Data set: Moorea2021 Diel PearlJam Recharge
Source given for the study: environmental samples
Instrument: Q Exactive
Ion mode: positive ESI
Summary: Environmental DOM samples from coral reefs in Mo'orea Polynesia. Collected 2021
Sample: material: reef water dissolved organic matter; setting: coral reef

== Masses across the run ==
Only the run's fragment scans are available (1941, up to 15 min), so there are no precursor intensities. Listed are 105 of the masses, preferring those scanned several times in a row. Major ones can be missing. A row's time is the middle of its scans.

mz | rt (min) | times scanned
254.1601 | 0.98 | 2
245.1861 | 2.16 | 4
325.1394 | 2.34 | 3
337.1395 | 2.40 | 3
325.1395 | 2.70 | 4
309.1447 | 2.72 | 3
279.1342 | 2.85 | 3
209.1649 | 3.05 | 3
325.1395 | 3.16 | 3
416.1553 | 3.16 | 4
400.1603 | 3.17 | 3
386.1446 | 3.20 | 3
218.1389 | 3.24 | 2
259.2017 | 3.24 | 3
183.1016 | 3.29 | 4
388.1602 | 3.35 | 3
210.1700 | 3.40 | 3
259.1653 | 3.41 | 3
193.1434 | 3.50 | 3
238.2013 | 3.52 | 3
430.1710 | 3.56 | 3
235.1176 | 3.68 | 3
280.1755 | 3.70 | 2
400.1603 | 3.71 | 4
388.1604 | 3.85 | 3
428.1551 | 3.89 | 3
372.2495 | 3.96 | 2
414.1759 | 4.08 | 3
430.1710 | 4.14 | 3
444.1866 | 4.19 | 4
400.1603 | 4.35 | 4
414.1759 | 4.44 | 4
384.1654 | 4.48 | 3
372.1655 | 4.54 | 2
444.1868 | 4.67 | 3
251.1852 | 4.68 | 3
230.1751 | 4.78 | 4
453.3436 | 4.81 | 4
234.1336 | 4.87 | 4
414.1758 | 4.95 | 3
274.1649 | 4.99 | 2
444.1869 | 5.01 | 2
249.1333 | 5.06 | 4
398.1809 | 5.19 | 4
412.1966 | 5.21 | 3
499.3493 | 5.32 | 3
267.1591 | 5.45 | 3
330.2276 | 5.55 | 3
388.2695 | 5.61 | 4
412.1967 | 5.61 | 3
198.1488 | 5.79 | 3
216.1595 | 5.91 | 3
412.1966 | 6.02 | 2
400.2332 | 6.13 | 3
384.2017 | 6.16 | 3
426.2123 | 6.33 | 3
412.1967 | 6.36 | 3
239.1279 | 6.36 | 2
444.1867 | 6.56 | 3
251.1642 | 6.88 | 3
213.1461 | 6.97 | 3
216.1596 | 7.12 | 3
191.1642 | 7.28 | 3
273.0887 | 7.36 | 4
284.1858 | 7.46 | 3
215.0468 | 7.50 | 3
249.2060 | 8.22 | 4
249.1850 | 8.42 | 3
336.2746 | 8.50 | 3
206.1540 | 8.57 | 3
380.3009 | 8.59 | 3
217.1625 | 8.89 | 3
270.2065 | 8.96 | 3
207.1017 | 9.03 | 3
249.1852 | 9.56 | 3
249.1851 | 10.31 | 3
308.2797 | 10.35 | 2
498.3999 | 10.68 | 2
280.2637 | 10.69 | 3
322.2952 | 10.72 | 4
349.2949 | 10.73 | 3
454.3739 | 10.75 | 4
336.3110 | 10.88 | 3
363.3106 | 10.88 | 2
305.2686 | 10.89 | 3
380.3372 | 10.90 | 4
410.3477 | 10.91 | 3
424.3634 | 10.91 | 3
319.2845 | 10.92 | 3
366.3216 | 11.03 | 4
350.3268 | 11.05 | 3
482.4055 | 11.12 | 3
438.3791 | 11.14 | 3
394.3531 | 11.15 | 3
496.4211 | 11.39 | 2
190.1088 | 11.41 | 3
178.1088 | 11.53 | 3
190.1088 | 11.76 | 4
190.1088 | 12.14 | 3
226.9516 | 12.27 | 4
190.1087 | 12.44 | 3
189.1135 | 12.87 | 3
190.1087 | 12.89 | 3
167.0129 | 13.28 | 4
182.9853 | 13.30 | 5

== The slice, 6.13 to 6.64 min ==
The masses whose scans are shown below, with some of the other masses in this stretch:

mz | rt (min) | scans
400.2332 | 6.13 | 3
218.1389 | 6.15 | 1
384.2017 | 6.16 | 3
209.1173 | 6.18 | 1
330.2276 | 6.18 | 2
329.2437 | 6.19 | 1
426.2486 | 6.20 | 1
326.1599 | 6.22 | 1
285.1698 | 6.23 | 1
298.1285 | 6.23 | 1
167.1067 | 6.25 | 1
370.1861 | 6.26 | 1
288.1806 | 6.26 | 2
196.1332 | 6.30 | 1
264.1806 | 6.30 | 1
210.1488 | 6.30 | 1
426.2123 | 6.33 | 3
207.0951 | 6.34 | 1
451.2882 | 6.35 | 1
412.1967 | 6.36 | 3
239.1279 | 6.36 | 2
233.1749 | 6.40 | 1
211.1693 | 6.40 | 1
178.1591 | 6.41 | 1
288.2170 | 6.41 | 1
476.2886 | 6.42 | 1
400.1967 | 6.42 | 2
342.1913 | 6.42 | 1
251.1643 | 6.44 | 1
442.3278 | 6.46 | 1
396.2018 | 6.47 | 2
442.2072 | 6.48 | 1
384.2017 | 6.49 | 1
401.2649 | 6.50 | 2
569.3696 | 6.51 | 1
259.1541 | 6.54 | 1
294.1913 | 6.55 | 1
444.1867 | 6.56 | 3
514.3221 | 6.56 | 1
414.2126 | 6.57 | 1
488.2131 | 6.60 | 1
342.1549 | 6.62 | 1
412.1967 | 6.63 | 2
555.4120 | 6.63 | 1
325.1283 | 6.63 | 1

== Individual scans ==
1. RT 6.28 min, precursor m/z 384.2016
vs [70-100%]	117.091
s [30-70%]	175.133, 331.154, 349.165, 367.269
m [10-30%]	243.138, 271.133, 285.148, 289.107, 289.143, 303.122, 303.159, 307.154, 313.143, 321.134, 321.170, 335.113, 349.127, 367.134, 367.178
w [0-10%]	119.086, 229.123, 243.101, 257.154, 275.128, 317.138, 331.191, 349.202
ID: Likely formula C19H26O7 ([M+NH4]+, ion C19H30NO7+). Confidence 0.98.
Fragment ions: 117.091: C6H13O2+ | 119.086: C9H11+ | 175.133: C9H19O3+ | 243.138: C16H19O2+ | 257.154: C17H21O2+ | 271.133: C17H19O3+ | 275.128: C16H19O4+ | 285.148: C18H21O3+ | 289.107: C16H17O5+ | 289.143: C17H21O4+ | 303.122: C17H19O5+ | 303.159: C18H23O4+ | 307.154: C17H23O5+ (loss of C2H7NO2) | 313.143: C19H21O4+ | 317.138: C18H21O5+ | 321.134: C17H21O6+ | 321.170: C18H25O5+ (loss of CH5NO2) | 331.154: C19H23O5+ (loss of 2 H2O + NH3) | 349.165: C19H25O6+ (loss of H2O + NH3)

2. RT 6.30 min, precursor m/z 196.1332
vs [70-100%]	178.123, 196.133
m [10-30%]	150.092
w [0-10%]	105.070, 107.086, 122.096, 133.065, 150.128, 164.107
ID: The ion is C11H18NO2+. Confidence 1.00.
Fragment ions: 150.092: C9H12NO+ (loss of C2H6O) | 164.107: C10H14NO+ (loss of CH4O) | 178.123: C11H16NO+ (loss of H2O) | 196.133: C11H18NO2+ precursor

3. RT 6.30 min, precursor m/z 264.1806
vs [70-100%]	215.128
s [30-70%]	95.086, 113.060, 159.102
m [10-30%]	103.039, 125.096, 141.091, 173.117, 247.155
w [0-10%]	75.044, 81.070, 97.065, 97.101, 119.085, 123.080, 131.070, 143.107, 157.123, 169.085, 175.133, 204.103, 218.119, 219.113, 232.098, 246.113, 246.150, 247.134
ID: Likely formula C12H22O5 ([M+NH4]+, ion C12H26NO5+). Confidence 0.87.
Fragment ions: 95.086: C7H11+ | 97.101: C7H13+ | 103.039: C4H7O3+ | 113.060: C6H9O2+ | 123.080: C8H11O+ | 125.096: C8H13O+ | 131.070: C6H11O3+ | 141.091: C8H13O2+ | 143.107: C8H15O2+ | 157.123: C9H17O2+ | 159.102: C8H15O3+ | 173.117: C9H17O3+ (loss of C3H9NO2) | 175.133: C9H19O3+ (loss of C3H7NO2) | 215.128: C11H19O4+ | 247.155: C12H23O5+ (loss of NH3)

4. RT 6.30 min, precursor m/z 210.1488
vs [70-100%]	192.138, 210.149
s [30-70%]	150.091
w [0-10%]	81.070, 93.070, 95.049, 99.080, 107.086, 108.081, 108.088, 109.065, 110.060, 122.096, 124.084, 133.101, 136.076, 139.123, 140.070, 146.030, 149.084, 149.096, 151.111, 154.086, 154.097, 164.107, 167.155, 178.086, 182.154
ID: Likely formula C12H19NO2 ([M+H]+, ion C12H20NO2+). Confidence 0.96.
Fragment ions: 93.070: C7H9+ | 136.076: C8H10NO+ (loss of C4H10O) | 149.096: C10H13O+ (loss of C2H7NO) | 150.091: C9H12NO+ (loss of C3H8O) | 154.086: C8H12NO2+ (loss of C4H8) | 182.154: C11H20NO+ (loss of CO) | 192.138: C12H18NO+ (loss of H2O) | 210.149: C12H20NO2+ precursor

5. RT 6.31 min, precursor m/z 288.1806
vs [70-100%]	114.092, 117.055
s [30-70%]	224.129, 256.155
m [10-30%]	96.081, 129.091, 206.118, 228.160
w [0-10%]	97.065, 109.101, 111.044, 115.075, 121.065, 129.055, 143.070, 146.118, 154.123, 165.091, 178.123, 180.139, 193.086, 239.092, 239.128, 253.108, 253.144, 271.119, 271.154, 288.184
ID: The ion is C14H26NO5+. Confidence 0.98.
Fragment ions: 96.081: C6H10N+ | 111.044: C6H7O2+ | 114.092: C6H12NO+ | 115.075: C6H11O2+ | 117.055: C5H9O3+ | 121.065: C8H9O+ | 129.091: C7H13O2+ | 146.118: C7H16NO2+ | 178.123: C11H16NO+ | 206.118: C12H16NO2+ | 224.129: C12H18NO3+ | 228.160: C12H22NO3+ (loss of C2H4O2) | 253.144: C14H21O4+ (loss of H2O + NH3) | 256.155: C13H22NO4+ (loss of CH4O) | 271.154: C14H23O5+ (loss of NH3)

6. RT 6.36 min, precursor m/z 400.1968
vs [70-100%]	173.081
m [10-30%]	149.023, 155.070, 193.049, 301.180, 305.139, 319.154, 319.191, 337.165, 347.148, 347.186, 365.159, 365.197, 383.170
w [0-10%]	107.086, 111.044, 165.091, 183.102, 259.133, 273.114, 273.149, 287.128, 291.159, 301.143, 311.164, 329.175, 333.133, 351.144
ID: Likely formula C19H26O8 ([M+NH4]+, ion C19H30NO8+). Confidence 0.97.
Fragment ions: 107.086: C8H11+ | 111.044: C6H7O2+ | 149.023: C8H5O3+ | 155.070: C8H11O3+ | 165.091: C10H13O2+ | 173.081: C8H13O4+ | 183.102: C10H15O3+ | 193.049: C10H9O4+ | 259.133: C16H19O3+ | 273.149: C17H21O3+ | 287.128: C17H19O4+ | 291.159: C17H23O4+ | 301.143: C18H21O4+ | 305.139: C17H21O5+ | 319.154: C18H23O5+ | 333.133: C18H21O6+ | 337.165: C18H25O6+ (loss of CH5NO2) | 347.148: C19H23O6+ (loss of 2 H2O + NH3) | 351.144: C18H23O7+ | 365.159: C19H25O7+ (loss of H2O + NH3) | 383.170: C19H27O8+ (loss of NH3)

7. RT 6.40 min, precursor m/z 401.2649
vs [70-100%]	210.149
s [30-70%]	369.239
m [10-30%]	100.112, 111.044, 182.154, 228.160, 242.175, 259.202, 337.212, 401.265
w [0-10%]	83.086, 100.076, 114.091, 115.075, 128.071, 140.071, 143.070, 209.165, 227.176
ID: Likely formula C20H36N2O6 ([M+H]+, ion C20H37N2O6+). Confidence 1.00. Likely class: Fatty Acyls.
Fragment ions: 100.112: C6H14N+ | 111.044: C6H7O2+ | 128.071: C6H10NO2+ | 140.071: C7H10NO2+ | 182.154: C11H20NO+ | 210.149: C12H20NO2+ | 227.176: C12H23N2O2+ | 228.160: C12H22NO3+ | 242.175: C13H24NO3+ | 259.202: C13H27N2O3+ | 337.212: C18H29N2O4+ | 369.239: C19H33N2O5+ (loss of CH4O) | 401.265: C20H37N2O6+ precursor
Ranked candidates for C20H36N2O6 [M+H]+: COC(=O)CCCCC(=O)NCCCCCCNC(=O)CCCCC(=O)OC 0.24 | O=C(O)CCCCCC(=O)NCCCCCCNC(=O)CCCCCC(=O)O 0.03 | something else 0.73

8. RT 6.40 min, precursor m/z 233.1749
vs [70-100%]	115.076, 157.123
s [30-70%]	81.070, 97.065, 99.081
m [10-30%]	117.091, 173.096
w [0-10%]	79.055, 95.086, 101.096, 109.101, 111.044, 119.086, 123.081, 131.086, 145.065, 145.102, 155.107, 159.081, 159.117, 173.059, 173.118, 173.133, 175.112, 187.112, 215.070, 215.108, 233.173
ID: The ion is C12H25O4+. Confidence 0.99.
Fragment ions: 79.055: C6H7+ | 81.070: C6H9+ | 95.086: C7H11+ | 97.065: C6H9O+ | 99.081: C6H11O+ | 101.096: C6H13O+ | 109.101: C8H13+ | 111.044: C6H7O2+ | 115.076: C6H11O2+ | 117.091: C6H13O2+ | 119.086: C9H11+ | 123.081: C8H11O+ | 131.086: C10H11+ | 145.102: C11H13+ | 155.107: C9H15O2+ | 157.123: C9H17O2+ (loss of C3H8O2) | 173.118: C9H17O3+ (loss of C3H8O) | 233.173: C12H25O4+ precursor

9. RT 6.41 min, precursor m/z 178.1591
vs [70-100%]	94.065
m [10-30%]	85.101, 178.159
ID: Likely formula C12H19N ([M+H]+, ion C12H20N+). Confidence 0.98. Likely class: Organonitrogen compounds.
Fragment ions: 85.101: C6H13+ (loss of C6H7N) | 94.065: C6H8N+ (loss of C6H12) | 178.159: C12H20N+ precursor

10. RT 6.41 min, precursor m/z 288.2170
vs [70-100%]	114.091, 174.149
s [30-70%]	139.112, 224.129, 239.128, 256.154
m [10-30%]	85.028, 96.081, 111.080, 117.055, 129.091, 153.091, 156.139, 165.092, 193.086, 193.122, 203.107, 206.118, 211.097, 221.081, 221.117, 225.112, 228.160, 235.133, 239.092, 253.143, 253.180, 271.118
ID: The ion is C15H30NO4+. Confidence 0.99.
Fragment ions: 85.028: C4H5O2+ | 96.081: C6H10N+ | 111.080: C7H11O+ | 114.091: C6H12NO+ | 117.055: C5H9O3+ | 129.091: C7H13O2+ | 139.112: C9H15O+ | 153.091: C9H13O2+ | 156.139: C9H18NO+ | 174.149: C9H20NO2+ | 193.122: C12H17O2+ | 228.160: C12H22NO3+ (loss of C3H8O) | 253.180: C15H25O3+ (loss of H2O + NH3)

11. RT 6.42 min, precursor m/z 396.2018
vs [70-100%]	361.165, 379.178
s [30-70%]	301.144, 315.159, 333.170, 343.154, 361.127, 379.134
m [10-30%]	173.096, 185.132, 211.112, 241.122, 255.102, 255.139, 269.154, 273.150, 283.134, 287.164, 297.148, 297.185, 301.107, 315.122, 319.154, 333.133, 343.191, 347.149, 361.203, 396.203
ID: Likely formula C20H26O7 ([M+NH4]+, ion C20H30NO7+). Confidence 0.96.
Fragment ions: 173.096: C12H13O+ | 185.132: C14H17+ | 211.112: C15H15O+ | 255.139: C17H19O2+ | 269.154: C18H21O2+ | 283.134: C18H19O3+ | 287.164: C18H23O3+ | 297.148: C19H21O3+ | 301.107: C17H17O5+ | 301.144: C18H21O4+ | 315.122: C18H19O5+ | 315.159: C19H23O4+ | 319.154: C18H23O5+ (loss of C2H7NO2) | 333.133: C18H21O6+ | 333.170: C19H25O5+ (loss of CH5NO2) | 343.154: C20H23O5+ (loss of 2 H2O + NH3) | 347.149: C19H23O6+ | 361.165: C20H25O6+ (loss of H2O + NH3) | 396.203: C20H30NO7+ precursor

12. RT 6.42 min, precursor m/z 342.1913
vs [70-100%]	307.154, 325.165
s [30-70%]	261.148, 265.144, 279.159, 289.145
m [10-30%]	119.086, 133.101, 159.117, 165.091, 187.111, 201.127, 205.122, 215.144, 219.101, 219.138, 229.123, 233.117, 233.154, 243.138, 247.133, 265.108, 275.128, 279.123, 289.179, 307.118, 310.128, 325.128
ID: Likely formula C17H24O6 ([M+NH4]+, ion C17H28NO6+). Confidence 0.98.
Fragment ions: 119.086: C9H11+ | 133.101: C10H13+ | 159.117: C12H15+ | 165.091: C10H13O2+ | 187.111: C13H15O+ | 201.127: C14H17O+ | 205.122: C13H17O2+ | 215.144: C15H19O+ | 219.138: C14H19O2+ | 229.123: C15H17O2+ | 233.117: C14H17O3+ | 233.154: C15H21O2+ | 243.138: C16H19O2+ | 247.133: C15H19O3+ | 261.148: C16H21O3+ | 265.108: C14H17O5+ | 265.144: C15H21O4+ (loss of C2H7NO2) | 275.128: C16H19O4+ | 279.123: C15H19O5+ | 279.159: C16H23O4+ (loss of CH5NO2) | 289.145: C17H21O4+ (loss of 2 H2O + NH3) | 307.154: C17H23O5+ (loss of H2O + NH3) | 325.165: C17H25O6+ (loss of NH3)

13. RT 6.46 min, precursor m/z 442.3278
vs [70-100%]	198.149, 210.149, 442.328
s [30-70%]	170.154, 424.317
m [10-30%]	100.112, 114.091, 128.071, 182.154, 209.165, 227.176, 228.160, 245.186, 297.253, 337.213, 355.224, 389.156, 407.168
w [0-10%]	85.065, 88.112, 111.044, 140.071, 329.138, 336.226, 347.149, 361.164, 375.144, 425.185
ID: Likely formula C23H43N3O5 ([M+H]+, ion C23H44N3O5+). Confidence 0.95.
Fragment ions: 85.065: C5H9O+ | 88.112: C5H14N+ | 100.112: C6H14N+ | 111.044: C6H7O2+ | 114.091: C6H12NO+ | 128.071: C6H10NO2+ | 140.071: C7H10NO2+ | 170.154: C10H20NO+ | 182.154: C11H20NO+ | 198.149: C11H20NO2+ | 209.165: C12H21N2O+ | 210.149: C12H20NO2+ | 227.176: C12H23N2O2+ | 228.160: C12H22NO3+ | 245.186: C12H25N2O3+ | 297.253: C17H33N2O2+ | 355.224: C18H31N2O5+ (loss of C5H13N) | 424.317: C23H42N3O4+ (loss of H2O) | 442.328: C23H44N3O5+ precursor

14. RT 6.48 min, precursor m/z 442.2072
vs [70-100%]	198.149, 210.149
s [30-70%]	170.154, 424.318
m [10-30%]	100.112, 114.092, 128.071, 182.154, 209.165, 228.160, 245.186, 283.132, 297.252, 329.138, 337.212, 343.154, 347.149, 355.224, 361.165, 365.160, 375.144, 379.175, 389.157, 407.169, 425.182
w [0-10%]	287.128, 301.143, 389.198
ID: The ion is C21H32NO9+. Confidence 0.99.
Fragment ions: 170.154: C10H20NO+ | 182.154: C11H20NO+ | 198.149: C11H20NO2+ | 210.149: C12H20NO2+ | 228.160: C12H22NO3+ | 283.132: C18H19O3+ | 301.143: C18H21O4+ | 329.138: C19H21O5+ | 343.154: C20H23O5+ | 347.149: C19H23O6+ | 361.165: C20H25O6+ | 365.160: C19H25O7+ (loss of C2H7NO2) | 375.144: C20H23O7+ | 379.175: C20H27O7+ (loss of CH5NO2) | 425.182: C21H29O9+ (loss of NH3)

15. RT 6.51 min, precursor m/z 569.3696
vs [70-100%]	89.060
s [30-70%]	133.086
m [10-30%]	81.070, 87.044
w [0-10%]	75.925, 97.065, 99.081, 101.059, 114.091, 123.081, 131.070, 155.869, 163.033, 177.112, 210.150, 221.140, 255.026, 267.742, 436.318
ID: Small ions: 133.086 C6H13O3+, 114.091 C6H12NO+, 99.081 C6H11O+, 89.060 C4H9O2+, 87.044 C4H7O2+, 81.070 C6H9+.

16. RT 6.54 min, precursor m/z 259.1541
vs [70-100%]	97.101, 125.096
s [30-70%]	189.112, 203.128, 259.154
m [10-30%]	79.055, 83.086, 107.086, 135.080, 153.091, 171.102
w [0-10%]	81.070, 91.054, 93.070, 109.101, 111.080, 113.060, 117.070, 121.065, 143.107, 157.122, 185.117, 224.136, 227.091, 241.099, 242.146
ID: The ion is C13H23O5+. Possibly formed in the source. Confidence 1.00.
Fragment ions: 79.055: C6H7+ | 81.070: C6H9+ | 83.086: C6H11+ | 93.070: C7H9+ | 97.101: C7H13+ | 107.086: C8H11+ | 125.096: C8H13O+ | 135.080: C9H11O+ | 143.107: C8H15O2+ | 153.091: C9H13O2+ | 157.122: C9H17O2+ | 171.102: C9H15O3+ (loss of C4H8O2) | 185.117: C10H17O3+ (loss of C3H6O2) | 189.112: C9H17O4+ (loss of C4H6O) | 203.128: C10H19O4+ (loss of C3H4O) | 259.154: C13H23O5+ precursor

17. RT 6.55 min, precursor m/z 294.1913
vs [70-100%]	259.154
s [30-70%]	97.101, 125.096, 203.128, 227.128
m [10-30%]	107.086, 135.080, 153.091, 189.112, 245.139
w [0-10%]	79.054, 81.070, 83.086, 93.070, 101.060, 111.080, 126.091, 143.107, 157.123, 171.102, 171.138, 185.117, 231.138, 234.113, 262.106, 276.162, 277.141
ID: Likely formula C13H24O6 ([M+NH4]+, ion C13H28NO6+). Confidence 0.97.
Fragment ions: 83.086: C6H11+ | 93.070: C7H9+ | 97.101: C7H13+ | 107.086: C8H11+ | 125.096: C8H13O+ | 135.080: C9H11O+ | 153.091: C9H13O2+ | 157.123: C9H17O2+ | 185.117: C10H17O3+ | 189.112: C9H17O4+ | 203.128: C10H19O4+ (loss of C3H9NO2) | 227.128: C12H19O4+ | 245.139: C12H21O5+ | 259.154: C13H23O5+ (loss of H2O + NH3)
Ranked candidates for C13H24O6 [M+NH4]+: 9-O-(2,3-dihydroxypropyl) 1-O-methyl nonanedioate, COC(=O)CCCCCCCC(=O)OCC(O)CO (in silico) 0.09 | COC(=O)CCCCCCCC(=O)OC(CO)CO (in silico) 0.03 | something else 0.88

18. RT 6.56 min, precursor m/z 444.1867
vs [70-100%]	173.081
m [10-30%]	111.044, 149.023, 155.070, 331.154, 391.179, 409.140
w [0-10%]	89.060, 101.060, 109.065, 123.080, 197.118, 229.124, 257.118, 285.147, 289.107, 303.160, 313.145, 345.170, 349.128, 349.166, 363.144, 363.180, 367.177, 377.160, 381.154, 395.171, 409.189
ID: Likely formula C20H26O10 ([M+NH4]+, ion C20H30NO10+). Confidence 0.95.
Fragment ions: 89.060: C4H9O2+ | 101.060: C5H9O2+ | 109.065: C7H9O+ | 111.044: C6H7O2+ | 123.080: C8H11O+ | 149.023: C8H5O3+ | 155.070: C8H11O3+ | 173.081: C8H13O4+ | 197.118: C11H17O3+ | 303.160: C18H23O4+ | 331.154: C19H23O5+ | 349.128: C18H21O7+ | 349.166: C19H25O6+ (loss of CH5NO4) | 363.144: C19H23O7+ | 367.177: C19H27O7+ (loss of CH3NO3) | 381.154: C19H25O8+ (loss of CH5NO2)

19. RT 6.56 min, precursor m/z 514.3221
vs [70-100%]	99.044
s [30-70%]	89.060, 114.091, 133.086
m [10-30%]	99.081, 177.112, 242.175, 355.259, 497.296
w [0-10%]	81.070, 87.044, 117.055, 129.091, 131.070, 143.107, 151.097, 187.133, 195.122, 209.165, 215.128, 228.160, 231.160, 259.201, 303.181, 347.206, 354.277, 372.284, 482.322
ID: The ion is C23H48NO11+. Confidence 0.97.
Fragment ions: 81.070: C6H9+ | 87.044: C4H7O2+ | 89.060: C4H9O2+ | 99.044: C5H7O2+ | 99.081: C6H11O+ | 129.091: C7H13O2+ | 133.086: C6H13O3+ | 143.107: C8H15O2+ | 177.112: C8H17O4+ | 195.122: C8H19O5+ | 231.160: C12H23O4+ | 242.175: C13H24NO3+ | 497.296: C23H45O11+ (loss of NH3)

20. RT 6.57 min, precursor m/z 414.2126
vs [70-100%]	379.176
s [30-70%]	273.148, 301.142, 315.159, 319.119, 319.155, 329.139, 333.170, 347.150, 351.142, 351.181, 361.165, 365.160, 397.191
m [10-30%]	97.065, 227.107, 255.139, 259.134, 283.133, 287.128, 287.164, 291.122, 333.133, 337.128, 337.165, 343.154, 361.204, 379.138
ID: Likely formula C20H28O8 ([M+NH4]+, ion C20H32NO8+). Confidence 0.97.
Fragment ions: 97.065: C6H9O+ | 227.107: C15H15O2+ | 255.139: C17H19O2+ | 273.148: C17H21O3+ | 283.133: C18H19O3+ | 287.128: C17H19O4+ | 287.164: C18H23O3+ | 315.159: C19H23O4+ | 319.119: C17H19O6+ | 319.155: C18H23O5+ | 329.139: C19H21O5+ | 333.133: C18H21O6+ | 333.170: C19H25O5+ | 337.128: C17H21O7+ | 337.165: C18H25O6+ (loss of C2H7NO2) | 343.154: C20H23O5+ | 347.150: C19H23O6+ | 351.181: C19H27O6+ (loss of CH5NO2) | 361.165: C20H25O6+ (loss of 2 H2O + NH3) | 365.160: C19H25O7+ | 379.176: C20H27O7+ (loss of H2O + NH3)

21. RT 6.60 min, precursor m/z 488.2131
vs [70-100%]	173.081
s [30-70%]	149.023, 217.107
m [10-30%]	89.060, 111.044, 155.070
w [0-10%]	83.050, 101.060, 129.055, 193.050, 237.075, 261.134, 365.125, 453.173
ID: Likely formula C22H30O11 ([M+NH4]+, ion C22H34NO11+). Confidence 0.98. Likely class: Carboxylic acids and derivatives.
Fragment ions: 83.050: C5H7O+ | 89.060: C4H9O2+ | 111.044: C6H7O2+ | 129.055: C6H9O3+ | 149.023: C8H5O3+ | 155.070: C8H11O3+ | 173.081: C8H13O4+ | 217.107: C10H17O5+ | 237.075: C12H13O5+

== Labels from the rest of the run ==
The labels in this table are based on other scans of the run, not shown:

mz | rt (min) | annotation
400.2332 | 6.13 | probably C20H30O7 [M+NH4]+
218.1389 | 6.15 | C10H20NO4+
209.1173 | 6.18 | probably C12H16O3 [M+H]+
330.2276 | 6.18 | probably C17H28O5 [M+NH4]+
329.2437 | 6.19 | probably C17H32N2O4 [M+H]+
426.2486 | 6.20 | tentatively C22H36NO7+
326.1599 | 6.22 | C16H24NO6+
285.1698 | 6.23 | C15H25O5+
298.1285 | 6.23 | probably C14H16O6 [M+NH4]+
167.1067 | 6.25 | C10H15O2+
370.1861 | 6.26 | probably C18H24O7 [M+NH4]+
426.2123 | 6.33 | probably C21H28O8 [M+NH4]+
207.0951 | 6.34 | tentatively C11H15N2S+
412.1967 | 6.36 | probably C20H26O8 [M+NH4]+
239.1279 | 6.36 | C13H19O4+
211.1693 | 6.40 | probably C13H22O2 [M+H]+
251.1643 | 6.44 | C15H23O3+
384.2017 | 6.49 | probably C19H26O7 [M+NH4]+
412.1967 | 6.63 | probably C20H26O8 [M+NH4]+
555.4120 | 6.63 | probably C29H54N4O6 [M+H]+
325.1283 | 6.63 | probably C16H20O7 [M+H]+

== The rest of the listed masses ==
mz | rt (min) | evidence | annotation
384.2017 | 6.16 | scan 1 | probably C19H26O7 [M+NH4]+
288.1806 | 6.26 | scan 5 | C14H26NO5+
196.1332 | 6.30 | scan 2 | C11H18NO2+
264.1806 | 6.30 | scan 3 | probably C12H22O5 [M+NH4]+
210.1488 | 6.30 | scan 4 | probably C12H19NO2 [M+H]+
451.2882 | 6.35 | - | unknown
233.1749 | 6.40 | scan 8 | C12H25O4+
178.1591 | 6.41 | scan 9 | probably C12H19N [M+H]+
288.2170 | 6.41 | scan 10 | C15H30NO4+
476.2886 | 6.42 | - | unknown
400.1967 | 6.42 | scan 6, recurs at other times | probably C19H26O8 [M+NH4]+ (perhaps background, or a peak's tail)
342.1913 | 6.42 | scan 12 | probably C17H24O6 [M+NH4]+
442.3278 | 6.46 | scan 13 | probably C23H43N3O5 [M+H]+
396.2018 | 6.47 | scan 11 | probably C20H26O7 [M+NH4]+
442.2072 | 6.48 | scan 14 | C21H32NO9+
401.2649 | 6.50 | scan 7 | probably C20H36N2O6 [M+H]+
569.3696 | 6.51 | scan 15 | unknown
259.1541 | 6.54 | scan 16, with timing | probably [M+H-H2O]+ of the molecule that gives 294.1913 (C13H24O6)
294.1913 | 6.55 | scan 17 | probably C13H24O6 [M+NH4]+
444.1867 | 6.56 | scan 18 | probably C20H26O10 [M+NH4]+
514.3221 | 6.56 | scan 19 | C23H48NO11+, in a PEG-type series, so probably a contaminant
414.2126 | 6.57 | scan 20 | probably C20H28O8 [M+NH4]+
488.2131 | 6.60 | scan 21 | probably C22H30O11 [M+NH4]+
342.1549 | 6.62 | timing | probably [M+NH4]+ of the molecule that gives 325.1283 (C16H20O7)

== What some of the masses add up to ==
- At 6.55 min, 2 masses probably come from one molecule, C13H24O6: 294.1913 [M+NH4]+ and 259.1541 [M+H-H2O]+.
- At 6.63 min, 2 masses probably come from one molecule, C16H20O7: 325.1283 [M+H]+ and 342.1549 [M+NH4]+.